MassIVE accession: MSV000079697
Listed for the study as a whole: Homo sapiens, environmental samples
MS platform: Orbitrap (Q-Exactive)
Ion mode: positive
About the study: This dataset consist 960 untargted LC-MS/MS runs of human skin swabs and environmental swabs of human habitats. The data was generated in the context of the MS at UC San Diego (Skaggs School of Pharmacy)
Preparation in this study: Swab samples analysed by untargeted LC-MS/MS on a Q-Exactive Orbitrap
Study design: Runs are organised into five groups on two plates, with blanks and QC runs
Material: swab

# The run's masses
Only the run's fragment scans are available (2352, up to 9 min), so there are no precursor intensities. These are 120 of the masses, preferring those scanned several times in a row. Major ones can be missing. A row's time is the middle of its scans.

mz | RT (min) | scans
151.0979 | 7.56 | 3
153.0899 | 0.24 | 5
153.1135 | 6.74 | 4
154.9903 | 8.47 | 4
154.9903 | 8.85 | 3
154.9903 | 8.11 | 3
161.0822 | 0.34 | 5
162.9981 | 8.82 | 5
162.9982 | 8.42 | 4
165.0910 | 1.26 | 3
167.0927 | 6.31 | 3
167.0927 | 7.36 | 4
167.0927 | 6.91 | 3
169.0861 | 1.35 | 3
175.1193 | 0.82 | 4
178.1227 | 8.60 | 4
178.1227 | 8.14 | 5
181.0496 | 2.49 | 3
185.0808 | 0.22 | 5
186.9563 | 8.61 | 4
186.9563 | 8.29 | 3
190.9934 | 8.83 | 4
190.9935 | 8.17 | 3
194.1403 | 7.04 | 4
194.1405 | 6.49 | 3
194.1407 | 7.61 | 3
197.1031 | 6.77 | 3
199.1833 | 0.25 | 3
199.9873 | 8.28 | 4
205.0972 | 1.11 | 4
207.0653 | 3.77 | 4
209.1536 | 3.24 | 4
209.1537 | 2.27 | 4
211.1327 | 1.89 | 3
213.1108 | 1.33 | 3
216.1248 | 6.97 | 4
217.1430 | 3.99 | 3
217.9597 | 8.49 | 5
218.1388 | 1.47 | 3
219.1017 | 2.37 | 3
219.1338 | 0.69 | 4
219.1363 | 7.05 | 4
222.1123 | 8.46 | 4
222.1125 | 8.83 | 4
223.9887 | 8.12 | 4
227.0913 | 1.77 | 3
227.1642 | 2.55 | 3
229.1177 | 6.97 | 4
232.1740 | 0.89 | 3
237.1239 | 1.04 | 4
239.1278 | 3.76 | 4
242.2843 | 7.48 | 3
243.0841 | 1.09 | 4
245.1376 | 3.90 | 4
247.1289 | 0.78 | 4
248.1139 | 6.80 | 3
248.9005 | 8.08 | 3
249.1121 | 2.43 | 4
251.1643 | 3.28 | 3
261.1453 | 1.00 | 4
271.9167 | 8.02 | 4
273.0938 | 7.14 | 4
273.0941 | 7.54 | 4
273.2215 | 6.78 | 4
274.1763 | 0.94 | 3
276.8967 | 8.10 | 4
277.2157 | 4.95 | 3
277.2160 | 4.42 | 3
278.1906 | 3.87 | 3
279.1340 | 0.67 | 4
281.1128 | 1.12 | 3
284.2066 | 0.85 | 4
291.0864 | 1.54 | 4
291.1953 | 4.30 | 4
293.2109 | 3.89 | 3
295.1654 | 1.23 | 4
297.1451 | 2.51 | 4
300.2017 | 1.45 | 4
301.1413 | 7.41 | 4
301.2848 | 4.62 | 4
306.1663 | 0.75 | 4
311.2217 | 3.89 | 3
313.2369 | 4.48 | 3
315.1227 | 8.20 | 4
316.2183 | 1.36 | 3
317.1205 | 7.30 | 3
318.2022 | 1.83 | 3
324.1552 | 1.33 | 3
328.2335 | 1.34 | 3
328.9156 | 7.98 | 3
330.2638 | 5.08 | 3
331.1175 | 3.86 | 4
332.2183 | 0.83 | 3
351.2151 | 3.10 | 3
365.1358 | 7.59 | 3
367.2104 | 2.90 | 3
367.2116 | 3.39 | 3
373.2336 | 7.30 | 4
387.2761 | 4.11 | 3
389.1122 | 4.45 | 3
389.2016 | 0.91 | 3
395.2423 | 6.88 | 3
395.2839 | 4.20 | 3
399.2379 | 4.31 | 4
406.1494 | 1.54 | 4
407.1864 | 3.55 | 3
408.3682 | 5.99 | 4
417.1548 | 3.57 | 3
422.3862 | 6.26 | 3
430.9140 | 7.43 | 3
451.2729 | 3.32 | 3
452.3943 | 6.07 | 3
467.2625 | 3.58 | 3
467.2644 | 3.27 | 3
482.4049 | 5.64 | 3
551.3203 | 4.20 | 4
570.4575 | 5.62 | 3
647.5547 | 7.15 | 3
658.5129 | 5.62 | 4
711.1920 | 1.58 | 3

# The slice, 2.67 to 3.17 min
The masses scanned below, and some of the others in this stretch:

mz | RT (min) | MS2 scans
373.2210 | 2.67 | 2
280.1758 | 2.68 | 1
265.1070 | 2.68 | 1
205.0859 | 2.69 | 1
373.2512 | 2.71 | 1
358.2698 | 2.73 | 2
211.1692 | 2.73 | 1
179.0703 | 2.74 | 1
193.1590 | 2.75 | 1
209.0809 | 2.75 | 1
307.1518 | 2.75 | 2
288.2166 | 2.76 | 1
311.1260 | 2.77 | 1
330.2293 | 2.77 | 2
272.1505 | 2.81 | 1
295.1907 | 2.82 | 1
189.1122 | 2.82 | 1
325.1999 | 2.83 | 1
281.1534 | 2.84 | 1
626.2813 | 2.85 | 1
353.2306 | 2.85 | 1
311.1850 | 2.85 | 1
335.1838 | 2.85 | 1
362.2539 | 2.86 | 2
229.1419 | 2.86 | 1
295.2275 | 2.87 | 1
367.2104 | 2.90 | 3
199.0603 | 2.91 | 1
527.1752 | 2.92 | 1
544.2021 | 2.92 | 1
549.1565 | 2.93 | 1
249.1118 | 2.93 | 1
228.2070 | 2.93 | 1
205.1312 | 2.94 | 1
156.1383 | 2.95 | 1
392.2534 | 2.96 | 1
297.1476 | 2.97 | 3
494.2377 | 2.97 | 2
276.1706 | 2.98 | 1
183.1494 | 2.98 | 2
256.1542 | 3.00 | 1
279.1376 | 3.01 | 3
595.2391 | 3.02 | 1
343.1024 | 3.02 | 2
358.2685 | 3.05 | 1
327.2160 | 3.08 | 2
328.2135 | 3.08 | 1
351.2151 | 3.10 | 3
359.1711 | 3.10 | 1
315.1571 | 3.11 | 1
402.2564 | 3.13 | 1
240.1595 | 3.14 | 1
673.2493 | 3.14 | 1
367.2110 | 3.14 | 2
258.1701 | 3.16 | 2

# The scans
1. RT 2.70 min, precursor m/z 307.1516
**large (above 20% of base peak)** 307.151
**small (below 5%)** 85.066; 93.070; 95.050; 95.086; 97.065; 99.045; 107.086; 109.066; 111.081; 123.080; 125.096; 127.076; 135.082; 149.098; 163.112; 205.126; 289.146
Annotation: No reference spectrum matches. No formula scored well. By mass alone: 127.076 C7H11O2+, 125.096 C8H13O+, 111.081 C7H11O+, 107.086 C8H11+, 99.045 C5H7O2+, 97.065 C6H9O+, 95.086 C7H11+, 95.050 C6H7O+, 93.070 C7H9+.

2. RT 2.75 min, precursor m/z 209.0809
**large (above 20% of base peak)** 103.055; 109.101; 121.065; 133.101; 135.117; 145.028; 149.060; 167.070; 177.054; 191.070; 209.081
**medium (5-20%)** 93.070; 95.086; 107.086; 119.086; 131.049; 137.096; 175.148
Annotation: Tentatively Sinapaldehyde, COc1cc(C=CC=O)cc(OC)c1O (C11H12O4, [M+H]+).
Possible structures for C11H12O4 [M+H]+ (probability):
Sinapaldehyde, COc1cc(C=CC=O)cc(OC)c1O: 53%
none of these: 47%
Annotated peaks:
93.070: C7H9+
95.086: C7H11+
103.055: C8H7+
107.086: C8H11+
109.101: C8H13+ loss of C3O4
119.086: C9H11+ loss of C2H2O4
121.065: C8H9O+ loss of C3H4O3
131.049: C9H7O+ loss of C2H6O3
137.096: C9H13O+ loss of C2O3
145.028: C9H5O2+
149.060: C9H9O2+ loss of C2H4O2
167.070: C9H11O3+ loss of C2H2O
177.054: C10H9O3+ loss of CH4O
191.070: C11H11O3+ loss of H2O
209.081: C11H13O4+ (precursor)

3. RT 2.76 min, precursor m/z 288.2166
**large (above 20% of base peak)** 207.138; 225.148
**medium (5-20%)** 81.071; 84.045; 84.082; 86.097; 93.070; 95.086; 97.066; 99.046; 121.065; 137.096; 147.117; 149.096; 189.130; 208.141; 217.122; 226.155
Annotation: Ion C15H30NO4+, likely [M+NH4]+ of C15H26O4; structure open.
Annotated peaks:
93.070: C7H9+
95.086: C7H11+
121.065: C8H9O+
137.096: C9H13O+
147.117: C11H15+
149.096: C10H13O+
207.138: C13H19O2+
225.148: C13H21O3+

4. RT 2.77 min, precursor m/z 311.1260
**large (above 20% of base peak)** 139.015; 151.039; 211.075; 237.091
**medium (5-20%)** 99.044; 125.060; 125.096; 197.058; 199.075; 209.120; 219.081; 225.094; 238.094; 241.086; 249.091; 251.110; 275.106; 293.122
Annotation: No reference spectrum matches. No formula scored well. Neutral losses: 2 H2O to 275.106. By mass alone: 125.096 C8H13O+, 125.060 C7H9O2+, 99.044 C5H7O2+.

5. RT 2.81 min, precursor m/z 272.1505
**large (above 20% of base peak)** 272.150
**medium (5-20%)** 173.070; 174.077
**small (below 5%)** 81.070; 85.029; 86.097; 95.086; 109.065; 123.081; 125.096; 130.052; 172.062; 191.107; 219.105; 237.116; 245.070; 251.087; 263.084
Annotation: Tentatively 1,N6-4-Oxo-(2E)-nonenal-adenine, CCCCCC(=O)Cc1cnc2c3[nH]cnc3ncn12 (C14H17N5O, [M+H]+).
Possible structures for C14H17N5O [M+H]+ (probability):
1,N6-4-Oxo-(2E)-nonenal-adenine, CCCCCC(=O)Cc1cnc2c3[nH]cnc3ncn12: 62%
none of these: 38%
Annotated peaks:
81.070: C6H9+
86.097: C5H12N+
95.086: C7H11+
109.065: C7H9O+
123.081: C8H11O+
125.096: C8H13O+
172.062: C8H6N5+
173.070: C8H7N5+•
174.077: C8H8N5+ loss of C6H10O
272.150: C14H18N5O+ (precursor)

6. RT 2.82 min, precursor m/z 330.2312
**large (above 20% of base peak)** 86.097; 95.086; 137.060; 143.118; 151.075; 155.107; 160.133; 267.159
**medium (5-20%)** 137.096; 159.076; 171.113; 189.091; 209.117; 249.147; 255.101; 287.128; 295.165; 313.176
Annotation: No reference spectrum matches. No formula scored well. By mass alone: 95.086 C7H11+, 86.097 C5H12N+. Possible markers: 86.097 (leucine or isoleucine immonium).

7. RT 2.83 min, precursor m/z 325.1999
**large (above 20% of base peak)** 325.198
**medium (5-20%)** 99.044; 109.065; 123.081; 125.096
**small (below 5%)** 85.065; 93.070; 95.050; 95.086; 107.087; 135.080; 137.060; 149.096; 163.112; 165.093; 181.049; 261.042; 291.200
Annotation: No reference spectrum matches. Formula candidates: C18H29O5+, score 0.20. By mass alone: 125.096 C8H13O+, 123.081 C8H11O+, 109.065 C7H9O+, 99.044 C5H7O2+, 95.086 C7H11+, 95.050 C6H7O+, 93.070 C7H9+, 85.065 C5H9O+.

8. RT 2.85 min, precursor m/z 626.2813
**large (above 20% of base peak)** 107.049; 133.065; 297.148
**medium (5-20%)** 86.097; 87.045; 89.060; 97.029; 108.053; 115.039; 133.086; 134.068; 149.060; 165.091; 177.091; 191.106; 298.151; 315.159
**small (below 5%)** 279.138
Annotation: Ion C30H44NO13+, likely [M+NH4]+ of C30H40O13; structure open. Class: Diarylheptanoids.
Possible structures for C30H40O13 [M+NH4]+ (probability):
O=C(CCc1ccc(O)cc1)CC(CCc1ccc(O)cc1)OC1OC(CO)C(O)C(O)C1OC1OCC(O)(CO)C1O: 5%
O=C(CCc1ccc(O)cc1)CC(CCc1ccc(O)cc1)OC1OC(COC2OC(CO)C(O)C2O)C(O)C(O)C1O: 4%
O=C(CCc1ccc(O)cc1)CC(CCc1ccc(O)cc1)OC1OC(COC2OCC(O)(CO)C2O)C(O)C(O)C1O: 4%
O=C(CCc1ccc(O)cc1)CC(CCc1ccc(O)cc1)OC1OCC(O)C(OC2OC(CO)C(O)C(O)C2O)C1O: 3%
none of these: 84%
Annotated peaks:
87.045: C4H7O2+
89.060: C4H9O2+
97.029: C5H5O2+
107.049: C7H7O+
115.039: C5H7O3+
133.065: C9H9O+
133.086: C6H13O3+
149.060: C9H9O2+
165.091: C10H13O2+
177.091: C11H13O2+
191.106: C12H15O2+
279.138: C19H19O2+
297.148: C19H21O3+
315.159: C19H23O4+

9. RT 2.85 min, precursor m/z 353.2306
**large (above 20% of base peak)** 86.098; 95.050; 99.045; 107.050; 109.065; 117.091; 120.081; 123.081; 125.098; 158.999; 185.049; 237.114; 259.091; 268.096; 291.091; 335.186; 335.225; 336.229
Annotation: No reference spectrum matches. No formula scored well. By mass alone: 123.081 C8H11O+, 120.081 C8H10N+, 117.091 C6H13O2+, 109.065 C7H9O+, 107.050 C7H7O+, 99.045 C5H7O2+, 95.050 C6H7O+. Possible markers: 120.081 (phenylalanine immonium).

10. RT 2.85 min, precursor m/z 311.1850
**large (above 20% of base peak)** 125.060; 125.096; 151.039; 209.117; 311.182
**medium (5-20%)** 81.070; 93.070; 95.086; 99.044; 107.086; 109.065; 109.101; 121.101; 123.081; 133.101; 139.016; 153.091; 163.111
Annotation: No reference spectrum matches. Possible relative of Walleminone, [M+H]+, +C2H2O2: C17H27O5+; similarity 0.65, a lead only. Formula candidates: C17H27O5+, score 0.69. Under C17H27O5+: peaks explained: 209.117 C12H17O3+, 163.111 C11H15O+, 153.091 C9H13O2+, 151.039 C8H7O3+, 133.101 C10H13+, 125.096 C8H13O+, 125.060 C7H9O2+, 123.081 C8H11O+, 121.101 C9H13+, 109.101 C8H13+, 109.065 C7H9O+, 107.086 C8H11+, 99.044 C5H7O2+, 95.086 C7H11+, 93.070 C7H9+, 81.070 C6H9+.

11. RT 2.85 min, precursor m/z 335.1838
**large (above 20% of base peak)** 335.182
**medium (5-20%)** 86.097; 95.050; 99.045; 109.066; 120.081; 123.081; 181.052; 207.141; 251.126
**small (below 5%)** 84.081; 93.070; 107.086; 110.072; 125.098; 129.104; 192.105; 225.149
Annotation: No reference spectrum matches. No formula scored well. By mass alone: 123.081 C8H11O+, 120.081 C8H10N+, 107.086 C8H11+, 99.045 C5H7O2+, 95.050 C6H7O+, 93.070 C7H9+, 86.097 C5H12N+, 84.081 C5H10N+. Possible markers: 120.081 (phenylalanine immonium), 86.097 (leucine or isoleucine immonium), 84.081 (lysine or pipecolate immonium).

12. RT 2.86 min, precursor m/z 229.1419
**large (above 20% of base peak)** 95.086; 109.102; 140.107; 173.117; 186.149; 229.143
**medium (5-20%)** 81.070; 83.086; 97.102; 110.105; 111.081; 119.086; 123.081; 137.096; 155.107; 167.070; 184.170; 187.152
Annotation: Ion formula probably C12H21O4+.
Annotated peaks:
81.070: C6H9+
83.086: C6H11+
95.086: C7H11+
97.102: C7H13+
109.102: C8H13+
111.081: C7H11O+
119.086: C9H11+
123.081: C8H11O+
137.096: C9H13O+ loss of C3H8O3
155.107: C9H15O2+ loss of C3H6O2
167.070: C9H11O3+
173.117: C9H17O3+ loss of C3H4O
229.143: C12H21O4+ (precursor)

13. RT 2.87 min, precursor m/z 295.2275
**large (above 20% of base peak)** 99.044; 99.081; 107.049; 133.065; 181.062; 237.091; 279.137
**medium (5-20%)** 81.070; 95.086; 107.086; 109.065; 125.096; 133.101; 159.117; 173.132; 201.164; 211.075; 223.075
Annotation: Ion C18H31O3+, likely [M+H]+ of C18H30O3; structure open.
Annotated peaks:
81.070: C6H9+
95.086: C7H11+
99.044: C5H7O2+
99.081: C6H11O+
107.049: C7H7O+
107.086: C8H11+
109.065: C7H9O+
125.096: C8H13O+
133.065: C9H9O+
133.101: C10H13+
159.117: C12H15+
201.164: C15H21+

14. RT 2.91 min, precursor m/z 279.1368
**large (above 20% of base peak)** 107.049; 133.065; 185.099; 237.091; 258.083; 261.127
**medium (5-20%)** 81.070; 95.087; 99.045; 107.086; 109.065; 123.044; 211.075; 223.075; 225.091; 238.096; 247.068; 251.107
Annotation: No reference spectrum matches. Formula candidates: C11H23N2O4S+, score 0.52; C19H19O2+, score 0.44. Top candidate: [M+H]+ of C11H22N2O4S. Under C11H23N2O4S+: assigned ions: 261.127 C11H21N2O3S+, 251.107 C9H19N2O4S+, 237.091 C8H17N2O4S+, 225.091 C7H17N2O4S+, 223.075 C7H15N2O4S+, 211.075 C6H15N2O4S+, 185.099 C10H17OS+, 133.065 C9H9O+, 123.044 C7H7O2+, 109.065 C7H9O+, 107.086 C8H11+, 107.049 C7H7O+, 99.045 C5H7O2+, 81.070 C6H9+. Neutral losses: H2O to 261.127, C3H6 to 237.091, C4H8 to 223.075, C5H8 to 211.075.

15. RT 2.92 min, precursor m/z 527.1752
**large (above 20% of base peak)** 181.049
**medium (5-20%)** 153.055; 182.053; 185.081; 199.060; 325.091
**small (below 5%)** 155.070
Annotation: Tentatively COc1cc(C(=O)OCC2OC(Oc3cc(OC)c(OC)c(OC)c3)C(O)C(O)C2O)cc(OC)c1O or a related isomer (C24H30O13, [M+H]+).
Possible structures for C24H30O13 [M+H]+ (probability):
COc1cc(C(=O)OCC2OC(Oc3cc(OC)c(OC)c(OC)c3)C(O)C(O)C2O)cc(OC)c1O: 12%
COc1cc(OC)c(OC2OC(COC(=O)c3cc(OC)c(O)c(OC)c3)C(O)C(O)C2O)c(OC)c1 (in silico): 4%
none of these: 84%
Annotated peaks:
153.055: C8H9O3+
155.070: C8H11O3+
181.049: C9H9O4+
185.081: C9H13O4+
199.060: C9H11O5+
325.091: C15H17O8+

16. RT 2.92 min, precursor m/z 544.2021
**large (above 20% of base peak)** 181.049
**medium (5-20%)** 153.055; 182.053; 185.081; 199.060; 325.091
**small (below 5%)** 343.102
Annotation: Comes out with scan 15, and together they fit one molecule, C24H30O13, as [M+H]+ there and [M+NH4]+ here. Tentatively COc1cc(C(=O)OCC2OC(Oc3cc(OC)c(OC)c(OC)c3)C(O)C(O)C2O)cc(OC)c1O or a related isomer (C24H30O13, [M+NH4]+).
Possible structures for C24H30O13 [M+NH4]+ (probability):
COc1cc(C(=O)OCC2OC(Oc3cc(OC)c(OC)c(OC)c3)C(O)C(O)C2O)cc(OC)c1O: 38%
none of these: 62%
Annotated peaks:
153.055: C8H9O3+
181.049: C9H9O4+
185.081: C9H13O4+
199.060: C9H11O5+
325.091: C15H17O8+
343.102: C15H19O9+

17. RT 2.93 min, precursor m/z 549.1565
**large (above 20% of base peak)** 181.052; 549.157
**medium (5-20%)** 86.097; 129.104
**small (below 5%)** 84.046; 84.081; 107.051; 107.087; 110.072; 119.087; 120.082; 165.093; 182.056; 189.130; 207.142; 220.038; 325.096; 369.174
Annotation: Appears at about the same time as scan 15, and together they fit one molecule, C24H30O13, as [M+H]+ there and [M+Na]+ here. Without that clue: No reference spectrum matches. No formula scored well. By mass alone: 86.097 C5H12N+, 84.081 C5H10N+. Possible markers: 86.097 (leucine or isoleucine immonium), 84.081 (lysine or pipecolate immonium).

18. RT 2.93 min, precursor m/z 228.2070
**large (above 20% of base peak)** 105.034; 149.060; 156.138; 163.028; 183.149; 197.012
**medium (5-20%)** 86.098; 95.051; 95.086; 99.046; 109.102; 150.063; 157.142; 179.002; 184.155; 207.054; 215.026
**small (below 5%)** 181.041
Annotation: Ion formula probably C12H26N3O+. This scan alone may not settle the call.
Annotated peaks:
95.086: C7H11+
105.034: C7H5O+
109.102: C8H13+
156.138: C9H18NO+ loss of C3H8N2
183.149: C10H19N2O+ loss of C2H7N

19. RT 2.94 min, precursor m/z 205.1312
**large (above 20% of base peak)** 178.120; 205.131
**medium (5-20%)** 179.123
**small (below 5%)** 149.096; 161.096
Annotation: Ion formula probably C10H18N2NaO+.
Annotated peaks:
149.096: C10H13O+
178.120: C9H17NNaO+ loss of HCN
205.131: C10H18N2NaO+ (precursor)

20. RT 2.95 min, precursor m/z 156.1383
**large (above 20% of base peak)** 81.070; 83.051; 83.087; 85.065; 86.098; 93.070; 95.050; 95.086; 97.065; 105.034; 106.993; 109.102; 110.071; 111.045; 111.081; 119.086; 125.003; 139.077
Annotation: Composition C9H18NO+; not identified further.

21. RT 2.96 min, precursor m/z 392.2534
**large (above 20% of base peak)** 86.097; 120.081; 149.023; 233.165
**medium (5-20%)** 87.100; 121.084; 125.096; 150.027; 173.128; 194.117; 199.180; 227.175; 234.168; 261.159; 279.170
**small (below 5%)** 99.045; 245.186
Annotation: Tentatively Phe-Leu-Ile, CCC(C)C(NC(=O)C(CC(C)C)NC(=O)C(N)Cc1ccccc1)C(=O)O or a related isomer (C21H33N3O4, [M+H]+).
Annotated peaks:
86.097: C5H12N+
99.045: C5H7O2+
120.081: C8H10N+
125.096: C8H13O+
149.023: C8H5O3+
173.128: C8H17N2O2+
194.117: C11H16NO2+
199.180: C11H23N2O+
227.175: C12H23N2O2+
233.165: C14H21N2O+
245.186: C12H25N2O3+
261.159: C15H21N2O2+
279.170: C15H23N2O3+

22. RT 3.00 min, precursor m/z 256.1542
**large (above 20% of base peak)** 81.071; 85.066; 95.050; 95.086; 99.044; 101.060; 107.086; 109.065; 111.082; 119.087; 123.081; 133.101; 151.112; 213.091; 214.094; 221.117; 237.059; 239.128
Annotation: Ion C13H22NO4+, likely [M+NH4]+ of C13H18O4; structure open.
Annotated peaks:
95.050: C6H7O+
95.086: C7H11+
99.044: C5H7O2+
101.060: C5H9O2+
107.086: C8H11+
109.065: C7H9O+
123.081: C8H11O+
133.101: C10H13+
151.112: C10H15O+
221.117: C13H17O3+ loss of H2O + NH3
239.128: C13H19O4+ loss of NH3

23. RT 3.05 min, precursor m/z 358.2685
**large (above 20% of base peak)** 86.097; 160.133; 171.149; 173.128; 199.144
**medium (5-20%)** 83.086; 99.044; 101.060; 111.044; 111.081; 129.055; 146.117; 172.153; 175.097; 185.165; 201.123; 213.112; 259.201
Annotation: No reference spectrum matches. No formula scored well. By mass alone: 111.081 C7H11O+, 111.044 C6H7O2+, 101.060 C5H9O2+, 99.044 C5H7O2+, 86.097 C5H12N+, 83.086 C6H11+. Possible markers: 86.097 (leucine or isoleucine immonium).

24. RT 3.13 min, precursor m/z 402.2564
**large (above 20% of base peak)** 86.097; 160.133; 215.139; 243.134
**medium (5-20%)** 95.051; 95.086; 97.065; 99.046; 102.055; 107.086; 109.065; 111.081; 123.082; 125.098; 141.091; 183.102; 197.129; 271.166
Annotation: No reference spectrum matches. No formula scored well. By mass alone: 141.091 C8H13O2+, 111.081 C7H11O+, 109.065 C7H9O+, 107.086 C8H11+, 102.055 C4H8NO2+, 97.065 C6H9O+, 95.086 C7H11+, 86.097 C5H12N+. Possible markers: 86.097 (leucine or isoleucine immonium).

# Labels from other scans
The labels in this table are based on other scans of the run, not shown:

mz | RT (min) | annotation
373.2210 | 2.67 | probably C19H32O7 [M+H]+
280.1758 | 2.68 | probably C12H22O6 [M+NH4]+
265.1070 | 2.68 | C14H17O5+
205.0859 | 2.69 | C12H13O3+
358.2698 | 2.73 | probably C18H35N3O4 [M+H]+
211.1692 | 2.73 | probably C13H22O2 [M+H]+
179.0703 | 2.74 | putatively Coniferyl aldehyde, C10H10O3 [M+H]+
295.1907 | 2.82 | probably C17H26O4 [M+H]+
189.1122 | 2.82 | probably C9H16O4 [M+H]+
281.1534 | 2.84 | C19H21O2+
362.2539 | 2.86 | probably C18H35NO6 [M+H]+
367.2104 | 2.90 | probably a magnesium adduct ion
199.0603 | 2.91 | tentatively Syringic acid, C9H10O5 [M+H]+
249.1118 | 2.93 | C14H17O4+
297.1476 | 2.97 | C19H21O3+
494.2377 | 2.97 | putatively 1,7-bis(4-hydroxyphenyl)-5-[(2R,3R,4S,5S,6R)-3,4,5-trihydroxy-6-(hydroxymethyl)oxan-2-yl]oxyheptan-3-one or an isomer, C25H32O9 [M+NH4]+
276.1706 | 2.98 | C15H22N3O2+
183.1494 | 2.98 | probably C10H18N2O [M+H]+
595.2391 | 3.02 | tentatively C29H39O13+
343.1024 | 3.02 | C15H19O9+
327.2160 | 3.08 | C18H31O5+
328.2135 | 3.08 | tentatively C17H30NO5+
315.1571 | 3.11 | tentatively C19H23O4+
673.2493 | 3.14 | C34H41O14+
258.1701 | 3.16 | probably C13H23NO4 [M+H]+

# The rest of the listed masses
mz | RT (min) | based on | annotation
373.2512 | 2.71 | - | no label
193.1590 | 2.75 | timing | probably [M+H-H2O]+ of the molecule that gives 211.1692 (C13H22O2)
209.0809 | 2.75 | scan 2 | tentatively Sinapaldehyde, C11H12O4 [M+H]+
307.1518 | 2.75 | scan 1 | no label
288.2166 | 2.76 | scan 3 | probably C15H26O4 [M+NH4]+
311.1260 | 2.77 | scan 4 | no label
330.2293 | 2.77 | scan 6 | no label
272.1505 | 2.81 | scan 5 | tentatively 1,N6-4-Oxo-(2E)-nonenal-adenine, C14H17N5O [M+H]+
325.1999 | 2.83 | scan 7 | no label
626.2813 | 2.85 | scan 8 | probably C30H40O13 [M+NH4]+
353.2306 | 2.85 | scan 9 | no label
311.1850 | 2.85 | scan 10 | no label
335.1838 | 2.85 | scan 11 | no label
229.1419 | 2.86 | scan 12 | tentatively C12H21O4+
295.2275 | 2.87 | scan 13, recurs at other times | probably C18H30O3 [M+H]+ (perhaps background, or a peak's tail)
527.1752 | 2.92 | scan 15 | tentatively COc1cc(C(=O)OCC2OC(Oc3cc(OC)c(OC)c(OC)c3)C(O)C(O)C2O)cc(OC)c1O or an isomer, C24H30O13 [M+H]+
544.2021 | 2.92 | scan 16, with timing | probably [M+NH4]+ of the molecule that gives 527.1752 (C24H30O13)
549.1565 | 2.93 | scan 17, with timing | probably [M+Na]+ of the molecule that gives 527.1752 (C24H30O13)
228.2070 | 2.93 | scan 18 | tentatively C12H26N3O+
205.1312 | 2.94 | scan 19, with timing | probably [M+Na]+ of the molecule that gives 183.1494 (C10H18N2O)
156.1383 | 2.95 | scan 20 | probably C9H18NO+
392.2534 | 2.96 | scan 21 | tentatively Phe-Leu-Ile or an isomer, C21H33N3O4 [M+H]+
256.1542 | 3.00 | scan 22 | probably C13H18O4 [M+NH4]+
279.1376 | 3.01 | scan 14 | no label
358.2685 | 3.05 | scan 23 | no label
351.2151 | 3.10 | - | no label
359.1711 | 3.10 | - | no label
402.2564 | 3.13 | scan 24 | no label
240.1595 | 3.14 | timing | probably [M+H-H2O]+ of the molecule that gives 258.1701 (C13H23NO4)
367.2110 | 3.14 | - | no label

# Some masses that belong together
- At 2.73 min, 2 masses probably come from one molecule, C13H22O2: 211.1692 [M+H]+ and 193.1590 [M+H-H2O]+.
- At 2.92 min, 3 masses probably come from one molecule, tentatively COc1cc(C(=O)OCC2OC(Oc3cc(OC)c(OC)c(OC)c3)C(O)C(O)C2O)cc(OC)c1O or an isomer (C24H30O13): 527.1752 [M+H]+, 549.1565 [M+Na]+ and 544.2021 [M+NH4]+.
- At 2.98 min, 2 masses probably come from one molecule, C10H18N2O: 183.1494 [M+H]+ and 205.1312 [M+Na]+.
- At 3.16 min, 2 masses probably come from one molecule, C13H23NO4: 258.1701 [M+H]+ and 240.1595 [M+H-H2O]+.